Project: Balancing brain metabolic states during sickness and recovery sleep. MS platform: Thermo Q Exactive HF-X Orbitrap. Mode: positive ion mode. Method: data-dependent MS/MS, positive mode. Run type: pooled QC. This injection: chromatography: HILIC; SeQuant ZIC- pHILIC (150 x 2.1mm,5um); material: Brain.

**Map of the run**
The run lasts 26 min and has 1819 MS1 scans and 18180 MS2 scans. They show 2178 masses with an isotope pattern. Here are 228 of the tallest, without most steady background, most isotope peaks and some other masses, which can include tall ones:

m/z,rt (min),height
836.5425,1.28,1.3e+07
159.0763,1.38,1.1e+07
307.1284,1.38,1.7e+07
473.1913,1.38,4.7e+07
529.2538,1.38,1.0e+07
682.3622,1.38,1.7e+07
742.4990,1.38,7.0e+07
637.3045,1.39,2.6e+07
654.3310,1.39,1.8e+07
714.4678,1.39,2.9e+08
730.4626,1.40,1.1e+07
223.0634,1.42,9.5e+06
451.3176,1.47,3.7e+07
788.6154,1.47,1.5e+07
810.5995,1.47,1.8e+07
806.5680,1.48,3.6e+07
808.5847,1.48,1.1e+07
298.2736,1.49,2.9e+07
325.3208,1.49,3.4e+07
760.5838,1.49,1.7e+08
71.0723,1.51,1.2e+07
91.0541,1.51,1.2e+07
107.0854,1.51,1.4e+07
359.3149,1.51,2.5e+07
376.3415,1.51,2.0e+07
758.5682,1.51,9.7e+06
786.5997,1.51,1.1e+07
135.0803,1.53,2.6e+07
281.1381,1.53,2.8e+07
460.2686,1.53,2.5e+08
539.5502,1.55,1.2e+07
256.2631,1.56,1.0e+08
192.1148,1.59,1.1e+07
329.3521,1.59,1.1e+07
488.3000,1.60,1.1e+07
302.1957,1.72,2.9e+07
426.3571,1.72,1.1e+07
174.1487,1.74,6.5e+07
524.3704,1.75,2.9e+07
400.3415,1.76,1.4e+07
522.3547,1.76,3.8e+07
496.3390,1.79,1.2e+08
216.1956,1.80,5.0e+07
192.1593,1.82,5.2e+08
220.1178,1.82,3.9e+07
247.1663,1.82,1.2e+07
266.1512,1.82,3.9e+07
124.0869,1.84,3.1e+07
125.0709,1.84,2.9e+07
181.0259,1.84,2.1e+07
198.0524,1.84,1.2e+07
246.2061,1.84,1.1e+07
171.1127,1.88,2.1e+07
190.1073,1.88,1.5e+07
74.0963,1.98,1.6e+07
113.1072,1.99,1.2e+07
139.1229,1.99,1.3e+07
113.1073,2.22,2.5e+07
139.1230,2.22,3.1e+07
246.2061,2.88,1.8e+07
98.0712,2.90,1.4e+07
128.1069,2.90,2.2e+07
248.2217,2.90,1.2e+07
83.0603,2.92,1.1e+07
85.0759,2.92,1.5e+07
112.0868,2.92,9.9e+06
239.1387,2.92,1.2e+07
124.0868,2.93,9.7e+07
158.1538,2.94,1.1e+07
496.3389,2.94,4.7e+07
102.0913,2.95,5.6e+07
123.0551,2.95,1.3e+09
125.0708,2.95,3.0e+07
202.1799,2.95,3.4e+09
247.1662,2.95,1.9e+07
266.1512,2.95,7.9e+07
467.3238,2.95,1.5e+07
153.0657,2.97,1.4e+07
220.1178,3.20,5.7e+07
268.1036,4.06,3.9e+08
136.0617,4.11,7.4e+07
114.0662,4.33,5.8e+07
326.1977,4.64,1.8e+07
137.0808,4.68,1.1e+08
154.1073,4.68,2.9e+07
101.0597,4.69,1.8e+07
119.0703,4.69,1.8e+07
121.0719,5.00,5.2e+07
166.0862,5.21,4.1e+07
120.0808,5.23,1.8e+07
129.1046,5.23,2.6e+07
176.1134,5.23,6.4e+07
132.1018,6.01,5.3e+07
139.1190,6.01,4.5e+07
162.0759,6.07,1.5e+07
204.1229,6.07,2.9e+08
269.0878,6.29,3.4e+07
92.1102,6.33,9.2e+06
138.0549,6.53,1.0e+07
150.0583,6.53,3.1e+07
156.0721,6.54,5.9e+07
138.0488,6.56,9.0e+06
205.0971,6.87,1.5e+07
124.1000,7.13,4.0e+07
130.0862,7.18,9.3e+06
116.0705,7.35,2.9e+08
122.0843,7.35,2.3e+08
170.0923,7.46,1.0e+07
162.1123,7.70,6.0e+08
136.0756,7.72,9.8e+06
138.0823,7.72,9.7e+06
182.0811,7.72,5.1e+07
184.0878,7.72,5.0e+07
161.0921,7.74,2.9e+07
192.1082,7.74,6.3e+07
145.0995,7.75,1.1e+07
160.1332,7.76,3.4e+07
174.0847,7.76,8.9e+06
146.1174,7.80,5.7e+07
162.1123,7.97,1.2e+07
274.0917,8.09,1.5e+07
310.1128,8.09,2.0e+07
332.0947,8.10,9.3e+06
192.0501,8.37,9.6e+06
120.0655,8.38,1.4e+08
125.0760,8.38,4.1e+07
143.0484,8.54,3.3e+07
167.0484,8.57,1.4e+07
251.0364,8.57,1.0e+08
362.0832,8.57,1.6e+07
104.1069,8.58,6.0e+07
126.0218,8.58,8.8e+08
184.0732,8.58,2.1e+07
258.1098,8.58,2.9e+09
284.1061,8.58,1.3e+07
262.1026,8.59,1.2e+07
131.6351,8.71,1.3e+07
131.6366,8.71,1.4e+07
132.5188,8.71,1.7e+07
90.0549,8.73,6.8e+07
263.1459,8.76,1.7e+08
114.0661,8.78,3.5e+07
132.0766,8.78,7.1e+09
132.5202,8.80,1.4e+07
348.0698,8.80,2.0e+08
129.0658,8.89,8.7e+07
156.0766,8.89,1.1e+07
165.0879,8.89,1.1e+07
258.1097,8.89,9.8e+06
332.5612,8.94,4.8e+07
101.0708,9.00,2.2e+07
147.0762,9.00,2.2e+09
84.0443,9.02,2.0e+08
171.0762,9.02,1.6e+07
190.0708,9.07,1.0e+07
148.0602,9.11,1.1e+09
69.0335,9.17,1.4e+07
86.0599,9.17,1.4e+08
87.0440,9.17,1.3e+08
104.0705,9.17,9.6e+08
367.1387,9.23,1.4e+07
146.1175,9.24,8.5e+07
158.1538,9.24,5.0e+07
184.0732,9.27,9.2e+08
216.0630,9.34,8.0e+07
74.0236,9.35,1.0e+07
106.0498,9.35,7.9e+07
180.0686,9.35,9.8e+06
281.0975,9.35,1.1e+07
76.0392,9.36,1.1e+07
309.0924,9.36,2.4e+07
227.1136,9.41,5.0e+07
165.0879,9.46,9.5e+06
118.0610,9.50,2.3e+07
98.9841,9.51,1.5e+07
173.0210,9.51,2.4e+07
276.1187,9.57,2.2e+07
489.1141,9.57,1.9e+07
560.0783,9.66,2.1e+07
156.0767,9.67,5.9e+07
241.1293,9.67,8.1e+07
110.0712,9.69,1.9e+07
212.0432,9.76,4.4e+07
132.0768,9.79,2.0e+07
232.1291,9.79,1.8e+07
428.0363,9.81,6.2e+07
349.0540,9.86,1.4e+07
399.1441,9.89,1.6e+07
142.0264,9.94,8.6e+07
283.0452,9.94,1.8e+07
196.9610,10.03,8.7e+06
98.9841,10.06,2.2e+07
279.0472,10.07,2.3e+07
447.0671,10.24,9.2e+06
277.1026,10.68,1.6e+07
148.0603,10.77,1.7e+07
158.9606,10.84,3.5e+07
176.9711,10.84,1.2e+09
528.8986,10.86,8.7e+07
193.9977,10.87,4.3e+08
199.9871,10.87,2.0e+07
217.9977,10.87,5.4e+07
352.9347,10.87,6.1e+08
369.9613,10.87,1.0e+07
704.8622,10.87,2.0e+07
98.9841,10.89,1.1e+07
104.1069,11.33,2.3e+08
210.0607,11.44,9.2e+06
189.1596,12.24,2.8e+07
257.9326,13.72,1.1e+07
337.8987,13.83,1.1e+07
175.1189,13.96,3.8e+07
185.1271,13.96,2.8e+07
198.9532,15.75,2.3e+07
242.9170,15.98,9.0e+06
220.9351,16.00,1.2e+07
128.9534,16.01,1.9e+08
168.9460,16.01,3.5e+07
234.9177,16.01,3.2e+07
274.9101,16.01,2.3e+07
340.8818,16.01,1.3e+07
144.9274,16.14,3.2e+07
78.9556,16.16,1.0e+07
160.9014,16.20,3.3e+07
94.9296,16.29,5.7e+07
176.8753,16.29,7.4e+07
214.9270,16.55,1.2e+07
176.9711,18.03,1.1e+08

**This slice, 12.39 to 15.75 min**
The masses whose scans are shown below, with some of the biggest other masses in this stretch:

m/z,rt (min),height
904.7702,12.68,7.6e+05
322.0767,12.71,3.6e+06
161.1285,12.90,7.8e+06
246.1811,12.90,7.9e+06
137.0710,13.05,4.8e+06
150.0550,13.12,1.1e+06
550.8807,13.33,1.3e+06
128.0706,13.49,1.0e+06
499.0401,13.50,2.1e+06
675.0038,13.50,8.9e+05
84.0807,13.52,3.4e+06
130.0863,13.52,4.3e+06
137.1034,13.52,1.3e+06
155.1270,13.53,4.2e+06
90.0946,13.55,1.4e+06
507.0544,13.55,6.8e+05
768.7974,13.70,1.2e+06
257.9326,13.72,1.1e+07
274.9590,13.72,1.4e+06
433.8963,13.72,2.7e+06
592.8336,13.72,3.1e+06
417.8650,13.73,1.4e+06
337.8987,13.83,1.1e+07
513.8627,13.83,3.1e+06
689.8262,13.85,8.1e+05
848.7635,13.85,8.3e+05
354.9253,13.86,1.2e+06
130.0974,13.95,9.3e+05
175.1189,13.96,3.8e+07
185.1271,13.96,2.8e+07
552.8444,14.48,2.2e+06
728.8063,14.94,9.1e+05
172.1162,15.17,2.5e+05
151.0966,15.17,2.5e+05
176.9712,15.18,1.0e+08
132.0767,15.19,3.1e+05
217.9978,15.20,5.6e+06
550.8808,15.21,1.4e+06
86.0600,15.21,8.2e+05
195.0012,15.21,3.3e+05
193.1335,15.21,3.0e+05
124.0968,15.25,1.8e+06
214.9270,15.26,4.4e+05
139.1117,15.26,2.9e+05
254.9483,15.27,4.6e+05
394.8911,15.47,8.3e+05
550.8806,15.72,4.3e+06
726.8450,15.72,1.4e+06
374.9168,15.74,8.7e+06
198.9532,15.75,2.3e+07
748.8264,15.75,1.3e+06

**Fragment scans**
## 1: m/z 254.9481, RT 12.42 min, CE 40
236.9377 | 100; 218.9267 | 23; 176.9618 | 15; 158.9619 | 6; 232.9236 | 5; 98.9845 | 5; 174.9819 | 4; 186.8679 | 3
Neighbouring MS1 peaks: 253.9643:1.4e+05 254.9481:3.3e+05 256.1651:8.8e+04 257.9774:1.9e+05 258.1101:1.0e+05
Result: Reads as inorganic or metal-containing ion. Confidence 0.80.

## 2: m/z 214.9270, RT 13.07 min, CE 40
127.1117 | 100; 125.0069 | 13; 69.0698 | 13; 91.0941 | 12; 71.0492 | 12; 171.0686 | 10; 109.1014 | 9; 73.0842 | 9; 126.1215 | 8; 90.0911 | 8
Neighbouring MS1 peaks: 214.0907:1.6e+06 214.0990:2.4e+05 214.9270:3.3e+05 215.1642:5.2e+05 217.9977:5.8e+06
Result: Composition CH6KO6P2+; not identified further. This ion alone may not settle the call. The spectrum may be mixed.

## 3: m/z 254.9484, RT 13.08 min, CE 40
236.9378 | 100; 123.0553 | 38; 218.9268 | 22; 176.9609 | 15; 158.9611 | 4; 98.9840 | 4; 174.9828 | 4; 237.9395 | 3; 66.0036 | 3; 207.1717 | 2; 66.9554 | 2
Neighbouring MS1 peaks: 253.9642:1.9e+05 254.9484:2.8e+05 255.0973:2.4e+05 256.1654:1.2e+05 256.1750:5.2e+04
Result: Reads as inorganic or metal-containing ion. Confidence 0.80.

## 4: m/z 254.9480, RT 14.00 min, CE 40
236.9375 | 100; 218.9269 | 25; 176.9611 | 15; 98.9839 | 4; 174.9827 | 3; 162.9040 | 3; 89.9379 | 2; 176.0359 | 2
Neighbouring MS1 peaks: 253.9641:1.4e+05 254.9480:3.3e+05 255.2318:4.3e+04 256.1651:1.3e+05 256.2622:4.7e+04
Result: Reads as inorganic or metal-containing ion. Confidence 0.80.

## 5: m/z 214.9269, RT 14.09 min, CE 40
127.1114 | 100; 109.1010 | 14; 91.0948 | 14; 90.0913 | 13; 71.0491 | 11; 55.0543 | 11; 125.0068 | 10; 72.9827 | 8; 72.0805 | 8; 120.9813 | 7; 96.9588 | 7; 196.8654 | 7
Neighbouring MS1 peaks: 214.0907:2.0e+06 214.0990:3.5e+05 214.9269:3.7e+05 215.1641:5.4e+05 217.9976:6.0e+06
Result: Tentative composition CH6KO6P2+. This ion alone may not settle the call. The spectrum may be mixed.

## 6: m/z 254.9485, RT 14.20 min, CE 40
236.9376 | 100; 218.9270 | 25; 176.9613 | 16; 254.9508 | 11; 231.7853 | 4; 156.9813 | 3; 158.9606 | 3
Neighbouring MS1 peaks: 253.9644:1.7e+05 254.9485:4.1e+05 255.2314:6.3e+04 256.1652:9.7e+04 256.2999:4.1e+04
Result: Reads as inorganic or metal-containing ion. Confidence 0.80.

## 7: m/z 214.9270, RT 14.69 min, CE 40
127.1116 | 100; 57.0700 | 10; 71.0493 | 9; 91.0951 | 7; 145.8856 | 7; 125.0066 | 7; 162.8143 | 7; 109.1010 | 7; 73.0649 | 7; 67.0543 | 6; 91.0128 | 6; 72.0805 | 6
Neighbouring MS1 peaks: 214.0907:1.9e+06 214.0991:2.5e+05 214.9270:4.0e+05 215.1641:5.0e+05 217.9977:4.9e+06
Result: Tentative composition CH6KO6P2+. This ion alone may not settle the call. The spectrum may be mixed.

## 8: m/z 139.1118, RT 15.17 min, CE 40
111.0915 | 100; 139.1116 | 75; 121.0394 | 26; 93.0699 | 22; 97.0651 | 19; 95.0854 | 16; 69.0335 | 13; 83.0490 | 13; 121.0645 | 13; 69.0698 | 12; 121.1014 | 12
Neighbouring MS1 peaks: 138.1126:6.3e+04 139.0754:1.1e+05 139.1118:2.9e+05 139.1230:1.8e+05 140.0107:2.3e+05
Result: Composition C9H15O+; not identified further.

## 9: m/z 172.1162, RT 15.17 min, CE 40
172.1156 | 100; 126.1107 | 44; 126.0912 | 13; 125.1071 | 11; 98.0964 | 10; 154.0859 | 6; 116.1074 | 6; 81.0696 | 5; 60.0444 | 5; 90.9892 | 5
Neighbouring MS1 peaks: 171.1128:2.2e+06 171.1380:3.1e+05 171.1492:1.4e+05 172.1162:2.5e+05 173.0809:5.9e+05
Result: Precursor loses CH2O2 to 126.1107. Fragments with one fitting formula: 98.0964 C6H12N+, 81.0696 C6H9+. The spectrum may be mixed.

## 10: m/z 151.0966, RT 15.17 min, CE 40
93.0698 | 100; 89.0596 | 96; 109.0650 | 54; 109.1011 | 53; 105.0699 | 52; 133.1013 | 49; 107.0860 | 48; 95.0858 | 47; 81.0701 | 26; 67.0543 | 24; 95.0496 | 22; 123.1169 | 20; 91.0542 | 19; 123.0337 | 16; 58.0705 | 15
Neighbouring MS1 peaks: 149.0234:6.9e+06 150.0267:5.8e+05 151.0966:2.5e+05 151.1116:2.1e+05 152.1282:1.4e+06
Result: C6H15O4+; most likely C6H14O4 as [M+H]+. No structure assigned.

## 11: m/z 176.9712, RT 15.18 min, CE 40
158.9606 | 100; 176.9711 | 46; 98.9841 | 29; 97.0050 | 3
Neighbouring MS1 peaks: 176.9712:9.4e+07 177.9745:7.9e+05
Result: Tentatively Medronic acid, O=P(O)(O)CP(=O)(O)O (CH6O6P2, [M+H]+). Confidence 0.51. Likely class: Organic phosphonic acids and derivatives.
Ranked candidates for CH6O6P2 [M+H]+: 51% Medronic acid, O=P(O)(O)CP(=O)(O)O | 49% other
Peak assignments: 176.9711 CH7O6P2+ precursor | 158.9606 CH5O5P2+ loss of H2O

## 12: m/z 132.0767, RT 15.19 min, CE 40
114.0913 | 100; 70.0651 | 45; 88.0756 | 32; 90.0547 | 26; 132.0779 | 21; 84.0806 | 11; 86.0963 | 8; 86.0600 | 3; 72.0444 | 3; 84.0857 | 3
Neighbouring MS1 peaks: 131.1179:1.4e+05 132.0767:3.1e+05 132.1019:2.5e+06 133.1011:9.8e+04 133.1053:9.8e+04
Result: Composition C4H10N3O2+; not identified further. The spectrum may be mixed.

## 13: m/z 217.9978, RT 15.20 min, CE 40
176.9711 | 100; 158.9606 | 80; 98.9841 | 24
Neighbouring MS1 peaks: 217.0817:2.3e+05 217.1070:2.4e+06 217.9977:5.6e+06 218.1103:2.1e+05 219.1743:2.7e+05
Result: Tentative composition C3H10NO6P2+. Confidence 0.68.
Peak assignments: 176.9711 CH7O6P2+ loss of C2H3N | 158.9606 CH5O5P2+ loss of C2H5NO

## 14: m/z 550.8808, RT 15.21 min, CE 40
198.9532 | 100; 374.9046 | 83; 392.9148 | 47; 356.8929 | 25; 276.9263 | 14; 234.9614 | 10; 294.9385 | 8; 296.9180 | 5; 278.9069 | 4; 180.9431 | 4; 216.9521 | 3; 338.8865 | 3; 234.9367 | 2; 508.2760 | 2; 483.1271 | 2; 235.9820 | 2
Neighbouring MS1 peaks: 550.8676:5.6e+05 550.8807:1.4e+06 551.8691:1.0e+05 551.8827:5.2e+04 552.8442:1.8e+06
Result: Reads as inorganic or metal-containing ion. Confidence 0.80.

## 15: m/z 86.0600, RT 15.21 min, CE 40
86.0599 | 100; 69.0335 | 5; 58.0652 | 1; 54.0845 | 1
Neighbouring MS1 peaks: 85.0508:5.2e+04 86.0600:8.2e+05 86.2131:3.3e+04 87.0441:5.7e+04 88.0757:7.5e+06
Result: C4H8NO+; most likely C4H7NO as [M+H]+. No structure assigned. Confidence 0.84.
Ranked candidates: 14% gamma-Aminobutyric acid, NCCCC(=O)O as [M+H-H2O]+ | 4% 2-Pyrrolidinone, OC1=NCCC1 as [M+H]+ | 82% other
Peak assignments: 86.0599 C4H8NO+ precursor | 69.0335 C4H5O+ loss of NH3 | 58.0652 C3H8N+ loss of CO

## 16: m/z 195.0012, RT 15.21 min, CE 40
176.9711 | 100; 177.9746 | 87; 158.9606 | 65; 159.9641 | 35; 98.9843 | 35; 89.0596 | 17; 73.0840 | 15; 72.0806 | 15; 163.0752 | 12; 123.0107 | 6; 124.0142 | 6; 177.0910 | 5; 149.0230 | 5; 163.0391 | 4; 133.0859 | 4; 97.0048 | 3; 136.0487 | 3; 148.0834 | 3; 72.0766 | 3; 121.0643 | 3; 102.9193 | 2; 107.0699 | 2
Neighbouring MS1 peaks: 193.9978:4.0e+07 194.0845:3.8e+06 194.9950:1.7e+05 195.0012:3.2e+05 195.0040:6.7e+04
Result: Composition CH10NO6P2+; not identified further. The selected precursor is its M+1 isotope peak. The spectrum may be mixed.

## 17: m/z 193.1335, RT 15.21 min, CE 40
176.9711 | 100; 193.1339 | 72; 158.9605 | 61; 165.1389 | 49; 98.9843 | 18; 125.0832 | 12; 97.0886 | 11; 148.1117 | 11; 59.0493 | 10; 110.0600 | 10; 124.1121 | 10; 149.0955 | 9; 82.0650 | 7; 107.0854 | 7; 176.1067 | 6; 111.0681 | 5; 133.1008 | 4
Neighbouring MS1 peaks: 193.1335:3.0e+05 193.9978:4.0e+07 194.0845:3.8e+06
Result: Precursor loses CO to 165.1389, CH3NO to 148.1117. Fragments with one fitting formula: 165.1389 C10H17N2+, 148.1117 C10H14N+, 124.1121 C8H14N+, 110.0600 C6H8NO+, 107.0854 C8H11+, 82.0650 C5H8N+, 59.0493 C3H7O+.

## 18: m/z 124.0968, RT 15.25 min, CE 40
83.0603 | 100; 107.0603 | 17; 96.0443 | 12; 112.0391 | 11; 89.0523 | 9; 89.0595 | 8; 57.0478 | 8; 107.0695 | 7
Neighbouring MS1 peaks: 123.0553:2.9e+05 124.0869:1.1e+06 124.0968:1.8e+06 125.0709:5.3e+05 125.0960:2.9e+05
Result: Tentative composition C4H14NO3+. This ion alone may not settle the call.

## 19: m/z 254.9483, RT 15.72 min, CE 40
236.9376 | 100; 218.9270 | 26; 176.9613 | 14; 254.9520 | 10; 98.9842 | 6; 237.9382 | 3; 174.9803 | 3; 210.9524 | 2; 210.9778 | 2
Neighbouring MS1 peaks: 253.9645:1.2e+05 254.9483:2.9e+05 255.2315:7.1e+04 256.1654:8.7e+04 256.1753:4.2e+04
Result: Reads as inorganic or metal-containing ion. Confidence 0.80.

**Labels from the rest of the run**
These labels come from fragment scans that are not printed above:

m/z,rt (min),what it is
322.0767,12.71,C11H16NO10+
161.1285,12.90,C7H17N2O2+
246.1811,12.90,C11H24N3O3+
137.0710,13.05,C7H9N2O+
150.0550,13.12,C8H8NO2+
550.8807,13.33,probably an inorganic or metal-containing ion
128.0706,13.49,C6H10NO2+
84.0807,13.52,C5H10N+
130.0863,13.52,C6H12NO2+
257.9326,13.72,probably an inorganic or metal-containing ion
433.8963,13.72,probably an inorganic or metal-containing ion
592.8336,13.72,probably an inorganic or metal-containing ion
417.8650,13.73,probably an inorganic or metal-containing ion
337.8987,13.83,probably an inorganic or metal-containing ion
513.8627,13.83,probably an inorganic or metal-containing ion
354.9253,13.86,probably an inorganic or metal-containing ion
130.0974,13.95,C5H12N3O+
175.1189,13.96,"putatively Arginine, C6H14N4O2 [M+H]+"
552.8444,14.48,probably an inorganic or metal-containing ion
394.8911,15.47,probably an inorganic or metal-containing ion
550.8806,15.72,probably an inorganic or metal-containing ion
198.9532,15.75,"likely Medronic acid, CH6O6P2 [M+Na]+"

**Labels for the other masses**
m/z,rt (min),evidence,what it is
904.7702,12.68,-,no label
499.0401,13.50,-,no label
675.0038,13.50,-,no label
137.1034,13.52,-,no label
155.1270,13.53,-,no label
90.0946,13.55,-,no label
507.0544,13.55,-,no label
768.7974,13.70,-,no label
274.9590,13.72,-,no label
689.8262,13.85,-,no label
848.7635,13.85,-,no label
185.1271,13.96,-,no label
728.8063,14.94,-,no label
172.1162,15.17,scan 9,no label
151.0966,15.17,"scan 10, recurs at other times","probably C6H14O4 [M+H]+ (perhaps background, or a peak's tail)"
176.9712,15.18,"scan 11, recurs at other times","tentatively Medronic acid, CH6O6P2 [M+H]+ (perhaps background, or a peak's tail)"
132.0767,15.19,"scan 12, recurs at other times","probably C4H10N3O2+ (the spectrum may be mixed) (perhaps background, or a peak's tail)"
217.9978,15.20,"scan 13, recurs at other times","tentatively C3H10NO6P2+ (perhaps background, or a peak's tail)"
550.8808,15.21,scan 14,probably an inorganic or metal-containing ion
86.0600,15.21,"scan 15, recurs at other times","probably C4H7NO [M+H]+ (perhaps background, or a peak's tail)"
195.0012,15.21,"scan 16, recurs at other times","perhaps an isotope peak of CH10NO6P2+ (perhaps background, or a peak's tail)"
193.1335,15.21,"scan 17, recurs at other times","no label (perhaps background, or a peak's tail)"
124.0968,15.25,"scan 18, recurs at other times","tentatively C4H14NO3+ (perhaps background, or a peak's tail)"
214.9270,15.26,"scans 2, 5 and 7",probably CH6KO6P2+ (the spectrum may be mixed)
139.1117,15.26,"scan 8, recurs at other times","probably C9H15O+ (perhaps background, or a peak's tail)"
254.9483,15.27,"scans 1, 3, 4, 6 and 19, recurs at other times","probably an inorganic or metal-containing ion (perhaps background, or a peak's tail)"
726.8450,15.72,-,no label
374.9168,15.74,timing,probably [2M+Na]+ of the molecule that gives 198.9532 (likely Medronic acid)
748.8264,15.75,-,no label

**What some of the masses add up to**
- At 15.75 min, 2 masses probably come from one molecule, likely Medronic acid (CH6O6P2): 198.9532 [M+Na]+ and 374.9168 [2M+Na]+.